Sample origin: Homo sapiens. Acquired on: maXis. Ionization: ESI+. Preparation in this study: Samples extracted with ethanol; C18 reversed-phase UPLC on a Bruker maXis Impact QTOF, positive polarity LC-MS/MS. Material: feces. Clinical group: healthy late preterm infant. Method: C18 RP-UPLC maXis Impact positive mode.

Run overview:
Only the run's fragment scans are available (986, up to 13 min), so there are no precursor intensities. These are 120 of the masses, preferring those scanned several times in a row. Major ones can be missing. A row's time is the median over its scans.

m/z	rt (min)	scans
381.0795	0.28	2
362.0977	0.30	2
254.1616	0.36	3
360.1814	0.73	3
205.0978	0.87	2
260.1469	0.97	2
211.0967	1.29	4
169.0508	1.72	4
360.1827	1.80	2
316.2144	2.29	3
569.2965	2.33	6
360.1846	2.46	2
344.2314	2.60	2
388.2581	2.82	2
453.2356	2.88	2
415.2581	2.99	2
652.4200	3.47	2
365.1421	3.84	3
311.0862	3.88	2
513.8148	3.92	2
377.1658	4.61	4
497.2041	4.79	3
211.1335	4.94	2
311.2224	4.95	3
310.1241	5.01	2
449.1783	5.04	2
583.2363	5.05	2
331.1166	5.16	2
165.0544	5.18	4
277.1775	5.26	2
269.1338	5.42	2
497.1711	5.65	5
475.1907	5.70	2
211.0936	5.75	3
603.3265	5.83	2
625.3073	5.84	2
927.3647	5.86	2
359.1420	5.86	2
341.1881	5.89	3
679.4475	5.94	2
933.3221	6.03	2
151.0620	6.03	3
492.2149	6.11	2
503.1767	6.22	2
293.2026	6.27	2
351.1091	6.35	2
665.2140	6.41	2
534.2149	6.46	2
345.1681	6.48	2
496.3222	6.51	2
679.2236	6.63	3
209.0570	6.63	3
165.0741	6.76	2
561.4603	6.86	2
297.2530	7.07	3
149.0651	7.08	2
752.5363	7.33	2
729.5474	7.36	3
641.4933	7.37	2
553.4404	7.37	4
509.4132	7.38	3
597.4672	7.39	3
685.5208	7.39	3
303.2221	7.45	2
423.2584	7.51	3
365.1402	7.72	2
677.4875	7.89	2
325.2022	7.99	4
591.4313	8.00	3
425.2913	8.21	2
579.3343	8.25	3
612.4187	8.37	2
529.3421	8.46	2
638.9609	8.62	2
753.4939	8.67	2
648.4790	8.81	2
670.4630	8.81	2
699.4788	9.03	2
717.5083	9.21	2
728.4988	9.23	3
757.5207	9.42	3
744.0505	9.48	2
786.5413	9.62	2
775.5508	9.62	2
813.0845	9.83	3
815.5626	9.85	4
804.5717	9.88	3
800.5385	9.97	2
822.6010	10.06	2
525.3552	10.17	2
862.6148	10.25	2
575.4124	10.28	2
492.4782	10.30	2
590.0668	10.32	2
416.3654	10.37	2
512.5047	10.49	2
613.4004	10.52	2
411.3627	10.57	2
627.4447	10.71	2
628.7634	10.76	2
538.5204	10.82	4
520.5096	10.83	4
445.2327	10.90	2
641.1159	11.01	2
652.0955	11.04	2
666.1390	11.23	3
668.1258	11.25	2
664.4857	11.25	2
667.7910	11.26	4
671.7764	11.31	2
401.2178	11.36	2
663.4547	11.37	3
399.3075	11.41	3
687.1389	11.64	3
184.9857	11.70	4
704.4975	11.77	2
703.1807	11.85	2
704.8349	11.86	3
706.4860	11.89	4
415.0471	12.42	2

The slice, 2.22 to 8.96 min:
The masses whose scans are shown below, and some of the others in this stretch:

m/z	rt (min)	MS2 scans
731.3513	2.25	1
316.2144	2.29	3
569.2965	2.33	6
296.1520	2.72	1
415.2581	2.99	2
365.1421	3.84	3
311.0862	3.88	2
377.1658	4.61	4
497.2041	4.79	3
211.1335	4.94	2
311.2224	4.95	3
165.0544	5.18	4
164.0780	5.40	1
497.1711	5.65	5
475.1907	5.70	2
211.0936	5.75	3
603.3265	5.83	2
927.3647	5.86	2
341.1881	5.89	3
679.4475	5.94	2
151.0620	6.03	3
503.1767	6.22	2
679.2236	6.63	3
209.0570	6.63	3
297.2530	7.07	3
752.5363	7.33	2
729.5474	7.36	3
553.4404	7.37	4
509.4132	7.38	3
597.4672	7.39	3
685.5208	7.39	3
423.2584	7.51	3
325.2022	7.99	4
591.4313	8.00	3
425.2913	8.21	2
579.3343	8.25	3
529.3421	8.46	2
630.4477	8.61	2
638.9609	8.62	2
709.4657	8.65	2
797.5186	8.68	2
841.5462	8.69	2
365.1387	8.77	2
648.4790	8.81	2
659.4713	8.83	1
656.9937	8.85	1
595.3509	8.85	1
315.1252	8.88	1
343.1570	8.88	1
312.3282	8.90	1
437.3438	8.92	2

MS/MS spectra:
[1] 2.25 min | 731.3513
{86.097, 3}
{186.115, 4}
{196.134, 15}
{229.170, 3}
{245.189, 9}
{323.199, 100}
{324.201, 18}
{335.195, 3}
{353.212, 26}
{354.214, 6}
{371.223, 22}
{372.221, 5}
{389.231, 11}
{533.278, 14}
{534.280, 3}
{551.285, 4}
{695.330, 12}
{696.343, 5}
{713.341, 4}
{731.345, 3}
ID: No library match. Tentative formulas, best first: C36H51N4O12+, score 0.14. Neutral losses: 2 H2O to 695.330.

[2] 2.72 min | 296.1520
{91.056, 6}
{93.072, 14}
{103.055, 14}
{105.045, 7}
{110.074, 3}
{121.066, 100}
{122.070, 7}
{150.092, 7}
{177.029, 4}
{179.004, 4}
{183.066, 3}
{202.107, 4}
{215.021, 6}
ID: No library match. No confident formula. Neutral losses: C8H13NO5 to 93.072. Small ions: 103.055 C8H7+, 93.072 C7H9+, 91.056 C7H7+.

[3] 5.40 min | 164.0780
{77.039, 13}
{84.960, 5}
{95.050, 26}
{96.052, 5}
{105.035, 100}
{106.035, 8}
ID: Ion formula probably C10H11O2+. The selected precursor is its M+1 isotope peak.

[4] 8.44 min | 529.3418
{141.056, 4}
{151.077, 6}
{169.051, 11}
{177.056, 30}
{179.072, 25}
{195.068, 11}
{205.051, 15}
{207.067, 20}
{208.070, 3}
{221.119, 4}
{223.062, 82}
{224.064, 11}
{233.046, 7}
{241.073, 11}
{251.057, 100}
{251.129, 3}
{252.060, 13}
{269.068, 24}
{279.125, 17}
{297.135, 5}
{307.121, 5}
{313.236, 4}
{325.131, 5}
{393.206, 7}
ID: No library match. Tentative formulas, best first: C27H50N2O6P+, score 0.36.

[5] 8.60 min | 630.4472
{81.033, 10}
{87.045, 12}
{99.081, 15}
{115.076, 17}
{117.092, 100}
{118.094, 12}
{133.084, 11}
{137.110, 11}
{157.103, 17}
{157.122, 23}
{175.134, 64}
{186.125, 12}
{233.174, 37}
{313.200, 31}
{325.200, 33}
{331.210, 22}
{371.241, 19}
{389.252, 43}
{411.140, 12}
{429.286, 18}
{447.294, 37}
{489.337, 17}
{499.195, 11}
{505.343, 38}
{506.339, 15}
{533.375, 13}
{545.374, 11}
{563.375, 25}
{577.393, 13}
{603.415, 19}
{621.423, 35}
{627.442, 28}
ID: Ion formula probably C36H62NaO7+. The selected precursor is its M+1 isotope peak.

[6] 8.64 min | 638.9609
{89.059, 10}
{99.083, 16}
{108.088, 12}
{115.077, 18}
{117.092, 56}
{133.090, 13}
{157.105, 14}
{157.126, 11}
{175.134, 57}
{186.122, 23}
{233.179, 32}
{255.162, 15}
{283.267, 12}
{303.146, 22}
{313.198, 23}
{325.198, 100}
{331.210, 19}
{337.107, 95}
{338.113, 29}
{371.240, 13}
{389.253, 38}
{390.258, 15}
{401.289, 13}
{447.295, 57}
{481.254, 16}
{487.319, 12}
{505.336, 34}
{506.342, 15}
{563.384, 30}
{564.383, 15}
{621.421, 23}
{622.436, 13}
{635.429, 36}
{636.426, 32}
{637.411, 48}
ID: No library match. No confident formula. Small ions: 115.077 C6H11O2+, 89.059 C4H9O2+.

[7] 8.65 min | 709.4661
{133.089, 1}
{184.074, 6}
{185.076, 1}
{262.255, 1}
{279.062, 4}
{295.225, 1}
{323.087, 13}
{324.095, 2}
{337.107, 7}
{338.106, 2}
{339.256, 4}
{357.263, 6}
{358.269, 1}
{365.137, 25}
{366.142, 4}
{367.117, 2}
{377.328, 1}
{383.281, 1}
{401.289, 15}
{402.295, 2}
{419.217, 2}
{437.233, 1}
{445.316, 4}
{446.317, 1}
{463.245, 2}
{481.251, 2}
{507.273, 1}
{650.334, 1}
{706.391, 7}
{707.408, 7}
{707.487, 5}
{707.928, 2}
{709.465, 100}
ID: Ion formula probably C37H71KN2O6P+. This ion alone may not settle the call.

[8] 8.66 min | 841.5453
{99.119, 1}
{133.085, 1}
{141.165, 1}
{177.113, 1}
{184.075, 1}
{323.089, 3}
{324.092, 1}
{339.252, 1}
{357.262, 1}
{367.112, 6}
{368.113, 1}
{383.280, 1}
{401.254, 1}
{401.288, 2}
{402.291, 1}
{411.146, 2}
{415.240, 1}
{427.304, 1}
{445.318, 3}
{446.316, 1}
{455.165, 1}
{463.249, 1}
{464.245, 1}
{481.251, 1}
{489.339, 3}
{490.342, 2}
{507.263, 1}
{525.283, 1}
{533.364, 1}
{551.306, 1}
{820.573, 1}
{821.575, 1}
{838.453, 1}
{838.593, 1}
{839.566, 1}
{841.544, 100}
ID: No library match. No confident formula. Small ions: 141.165 C10H21+, 99.119 C7H15+.

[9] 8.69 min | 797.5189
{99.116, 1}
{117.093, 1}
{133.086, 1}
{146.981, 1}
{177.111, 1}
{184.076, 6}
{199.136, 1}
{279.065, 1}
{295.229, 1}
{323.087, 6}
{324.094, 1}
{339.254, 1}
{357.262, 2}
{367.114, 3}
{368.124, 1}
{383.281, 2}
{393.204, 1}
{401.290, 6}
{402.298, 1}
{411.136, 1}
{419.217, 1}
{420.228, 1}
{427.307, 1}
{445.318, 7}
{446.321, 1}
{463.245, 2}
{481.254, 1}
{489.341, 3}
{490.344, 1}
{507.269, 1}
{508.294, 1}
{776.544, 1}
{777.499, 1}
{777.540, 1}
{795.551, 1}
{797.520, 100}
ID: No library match. No confident formula. Small ions: 117.093 C6H13O2+, 99.116 C7H15+.

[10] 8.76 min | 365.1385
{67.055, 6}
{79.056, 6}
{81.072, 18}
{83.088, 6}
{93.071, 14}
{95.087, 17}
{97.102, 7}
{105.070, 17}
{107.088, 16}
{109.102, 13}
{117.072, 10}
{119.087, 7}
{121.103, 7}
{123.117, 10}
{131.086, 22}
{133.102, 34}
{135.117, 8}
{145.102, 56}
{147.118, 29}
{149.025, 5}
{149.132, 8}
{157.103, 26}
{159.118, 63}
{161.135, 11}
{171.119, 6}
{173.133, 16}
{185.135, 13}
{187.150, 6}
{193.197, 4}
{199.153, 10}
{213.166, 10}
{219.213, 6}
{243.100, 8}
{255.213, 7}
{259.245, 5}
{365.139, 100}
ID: Ion formula probably C22H21O5+.

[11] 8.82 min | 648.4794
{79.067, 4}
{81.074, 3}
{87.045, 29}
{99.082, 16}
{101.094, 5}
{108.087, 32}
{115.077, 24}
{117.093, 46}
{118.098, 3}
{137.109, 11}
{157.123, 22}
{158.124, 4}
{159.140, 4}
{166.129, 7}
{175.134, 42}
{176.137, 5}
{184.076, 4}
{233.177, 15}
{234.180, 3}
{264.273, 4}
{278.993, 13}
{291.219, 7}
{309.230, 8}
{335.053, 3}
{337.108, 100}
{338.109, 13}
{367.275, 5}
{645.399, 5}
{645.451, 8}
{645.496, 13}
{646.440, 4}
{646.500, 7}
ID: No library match. No confident formula. Small ions: 137.109 C8H13N2+, 117.093 C6H13O2+, 87.045 C4H7O2+.

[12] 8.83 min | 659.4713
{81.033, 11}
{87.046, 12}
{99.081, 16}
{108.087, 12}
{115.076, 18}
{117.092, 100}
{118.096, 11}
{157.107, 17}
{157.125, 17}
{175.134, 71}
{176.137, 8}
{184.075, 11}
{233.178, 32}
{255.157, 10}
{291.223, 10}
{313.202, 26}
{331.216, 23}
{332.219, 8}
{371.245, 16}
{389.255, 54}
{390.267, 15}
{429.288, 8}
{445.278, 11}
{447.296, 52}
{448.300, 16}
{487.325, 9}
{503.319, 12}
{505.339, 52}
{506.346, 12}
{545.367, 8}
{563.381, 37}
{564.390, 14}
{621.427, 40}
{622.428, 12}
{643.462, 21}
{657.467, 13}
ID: Ion formula probably C34H68NaO10+. This ion alone may not settle the call.

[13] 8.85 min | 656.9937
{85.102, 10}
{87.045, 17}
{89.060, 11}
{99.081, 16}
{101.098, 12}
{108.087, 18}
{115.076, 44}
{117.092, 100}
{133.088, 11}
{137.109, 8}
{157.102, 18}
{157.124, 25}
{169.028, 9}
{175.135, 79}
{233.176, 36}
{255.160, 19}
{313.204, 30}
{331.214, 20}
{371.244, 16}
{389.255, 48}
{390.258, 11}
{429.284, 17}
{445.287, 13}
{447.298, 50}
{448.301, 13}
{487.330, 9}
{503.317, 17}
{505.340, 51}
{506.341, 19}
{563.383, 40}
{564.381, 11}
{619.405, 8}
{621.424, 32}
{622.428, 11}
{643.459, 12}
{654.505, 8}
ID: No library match. No confident formula. Small ions: 137.109 C8H13N2+, 89.060 C4H9O2+, 87.045 C4H7O2+, 85.102 C6H13+.

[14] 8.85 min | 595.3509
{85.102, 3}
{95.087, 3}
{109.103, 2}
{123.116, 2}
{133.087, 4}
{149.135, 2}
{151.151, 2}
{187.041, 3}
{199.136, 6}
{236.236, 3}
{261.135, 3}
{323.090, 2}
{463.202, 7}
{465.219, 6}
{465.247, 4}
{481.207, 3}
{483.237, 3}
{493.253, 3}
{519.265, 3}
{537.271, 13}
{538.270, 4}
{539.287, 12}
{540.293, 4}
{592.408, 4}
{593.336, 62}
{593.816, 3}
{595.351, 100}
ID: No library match. No confident formula. Neutral losses: C4H8 to 539.287. Small ions: 85.102 C6H13+.

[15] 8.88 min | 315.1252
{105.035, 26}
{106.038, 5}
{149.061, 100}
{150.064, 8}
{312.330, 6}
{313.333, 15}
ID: [M+H]+ of C18H18O5; probably Diethylene glycol dibenzoate, O=C(OCCOCCOC(=O)c1ccccc1)c1ccccc1 or a near isomer.
Chance of each structure for C18H18O5 [M+H]+:
  Diethylene glycol dibenzoate, O=C(OCCOCCOC(=O)c1ccccc1)c1ccccc1 0.44
  not listed 0.56

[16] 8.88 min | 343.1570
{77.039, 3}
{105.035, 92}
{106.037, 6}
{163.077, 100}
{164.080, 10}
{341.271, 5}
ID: [M+H]+ of C20H22O5; best candidate, uncertain: Di(propylene glycol) dibenzoate, CC(COCC(C)OC(=O)c1ccccc1)OC(=O)c1ccccc1. Class: Benzene and substituted derivatives.
Chance of each structure for C20H22O5 [M+H]+:
  Di(propylene glycol) dibenzoate, CC(COCC(C)OC(=O)c1ccccc1)OC(=O)c1ccccc1 0.61
  2-(2-benzoyloxypropoxy)propyl benzoate, CC(COC(=O)c1ccccc1)OCC(C)OC(=O)c1ccccc1 0.11
  3-(3-benzoyloxypropoxy)propyl benzoate, O=C(OCCCOCCCOC(=O)c1ccccc1)c1ccccc1 0.10
  2-(1-benzoyloxypropan-2-yloxy)propyl benzoate, CC(COC(=O)c1ccccc1)OC(C)COC(=O)c1ccccc1 0.09
  not listed 0.09

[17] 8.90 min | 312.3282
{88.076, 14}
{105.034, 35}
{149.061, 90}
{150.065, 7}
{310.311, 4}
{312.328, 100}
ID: Composition C20H42NO+; not identified further. A better scan would help confirm this.

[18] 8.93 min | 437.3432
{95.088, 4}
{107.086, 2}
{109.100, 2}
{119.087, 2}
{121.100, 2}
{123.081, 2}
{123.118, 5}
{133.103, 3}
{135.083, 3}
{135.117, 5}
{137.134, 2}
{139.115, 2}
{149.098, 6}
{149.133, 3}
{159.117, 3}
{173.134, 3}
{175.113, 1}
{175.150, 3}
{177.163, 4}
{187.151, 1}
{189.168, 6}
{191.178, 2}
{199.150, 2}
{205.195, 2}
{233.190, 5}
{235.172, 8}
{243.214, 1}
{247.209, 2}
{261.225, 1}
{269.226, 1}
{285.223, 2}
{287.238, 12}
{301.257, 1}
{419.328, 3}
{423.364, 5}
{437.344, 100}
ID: Composition C30H45O2+; not identified further. A better scan would help confirm this.
Chance of each structure for C30H44O2 [M+H]+:
  CC1CCC2(C)CCC3(C)C(=CC(=O)C4C5(C)C=CC(=O)C(C)(C)C5CCC43C)C2C1C (in silico) 0.05
  CC1(C)CCC2(C)CCC3(C)C(=CC(=O)C4C5(C)C=CC(=O)C(C)(C)C5CCC43C)C2C1 (in silico) 0.05
  not listed 0.90

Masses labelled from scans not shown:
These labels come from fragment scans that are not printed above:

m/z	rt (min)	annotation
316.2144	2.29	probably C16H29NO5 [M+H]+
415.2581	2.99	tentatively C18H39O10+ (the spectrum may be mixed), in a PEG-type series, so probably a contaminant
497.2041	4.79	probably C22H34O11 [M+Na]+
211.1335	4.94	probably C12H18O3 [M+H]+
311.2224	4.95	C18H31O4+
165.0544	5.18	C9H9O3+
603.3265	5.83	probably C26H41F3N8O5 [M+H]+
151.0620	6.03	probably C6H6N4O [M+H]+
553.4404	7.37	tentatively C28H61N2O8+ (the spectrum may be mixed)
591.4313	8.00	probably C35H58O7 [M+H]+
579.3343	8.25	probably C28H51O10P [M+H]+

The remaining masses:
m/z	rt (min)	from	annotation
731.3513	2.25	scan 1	unlabelled
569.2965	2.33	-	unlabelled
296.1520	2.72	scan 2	unlabelled
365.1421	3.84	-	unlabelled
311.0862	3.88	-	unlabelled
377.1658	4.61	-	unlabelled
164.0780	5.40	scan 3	perhaps an isotope peak of C10H11O2+
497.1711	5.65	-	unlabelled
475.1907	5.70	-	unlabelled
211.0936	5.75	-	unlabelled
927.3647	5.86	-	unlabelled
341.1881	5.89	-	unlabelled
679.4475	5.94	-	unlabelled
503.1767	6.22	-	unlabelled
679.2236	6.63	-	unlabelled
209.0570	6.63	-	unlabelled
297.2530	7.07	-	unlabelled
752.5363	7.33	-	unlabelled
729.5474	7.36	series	probably a PEG-type polymer or detergent, one of a series 44.026 Da apart in neutral mass
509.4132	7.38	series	probably a PEG-type polymer or detergent, one of a series 44.026 Da apart in neutral mass
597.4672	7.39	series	probably a PEG-type polymer or detergent, one of a series 44.026 Da apart in neutral mass
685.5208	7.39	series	probably a PEG-type polymer or detergent, one of a series 44.026 Da apart in neutral mass
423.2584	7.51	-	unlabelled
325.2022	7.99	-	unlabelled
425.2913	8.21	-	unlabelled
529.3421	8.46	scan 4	unlabelled
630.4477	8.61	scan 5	perhaps an isotope peak of C36H62NaO7+
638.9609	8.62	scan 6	unlabelled
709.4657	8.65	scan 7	tentatively C37H71KN2O6P+
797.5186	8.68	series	probably a PEG-type polymer or detergent, one of a series 44.026 Da apart in neutral mass
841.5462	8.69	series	probably a PEG-type polymer or detergent, one of a series 44.026 Da apart in neutral mass
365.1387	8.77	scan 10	tentatively C22H21O5+
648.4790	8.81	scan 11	unlabelled
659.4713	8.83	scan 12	tentatively C34H68NaO10+
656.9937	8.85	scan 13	unlabelled
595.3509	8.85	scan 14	unlabelled
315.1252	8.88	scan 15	likely Diethylene glycol dibenzoate or an isomer, C18H18O5 [M+H]+, usually a lab contaminant
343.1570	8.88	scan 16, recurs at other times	tentatively Di(propylene glycol) dibenzoate, C20H22O5 [M+H]+, usually a lab contaminant (perhaps background, or a peak's tail)
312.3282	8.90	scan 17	probably C20H42NO+
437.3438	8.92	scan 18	probably C30H45O2+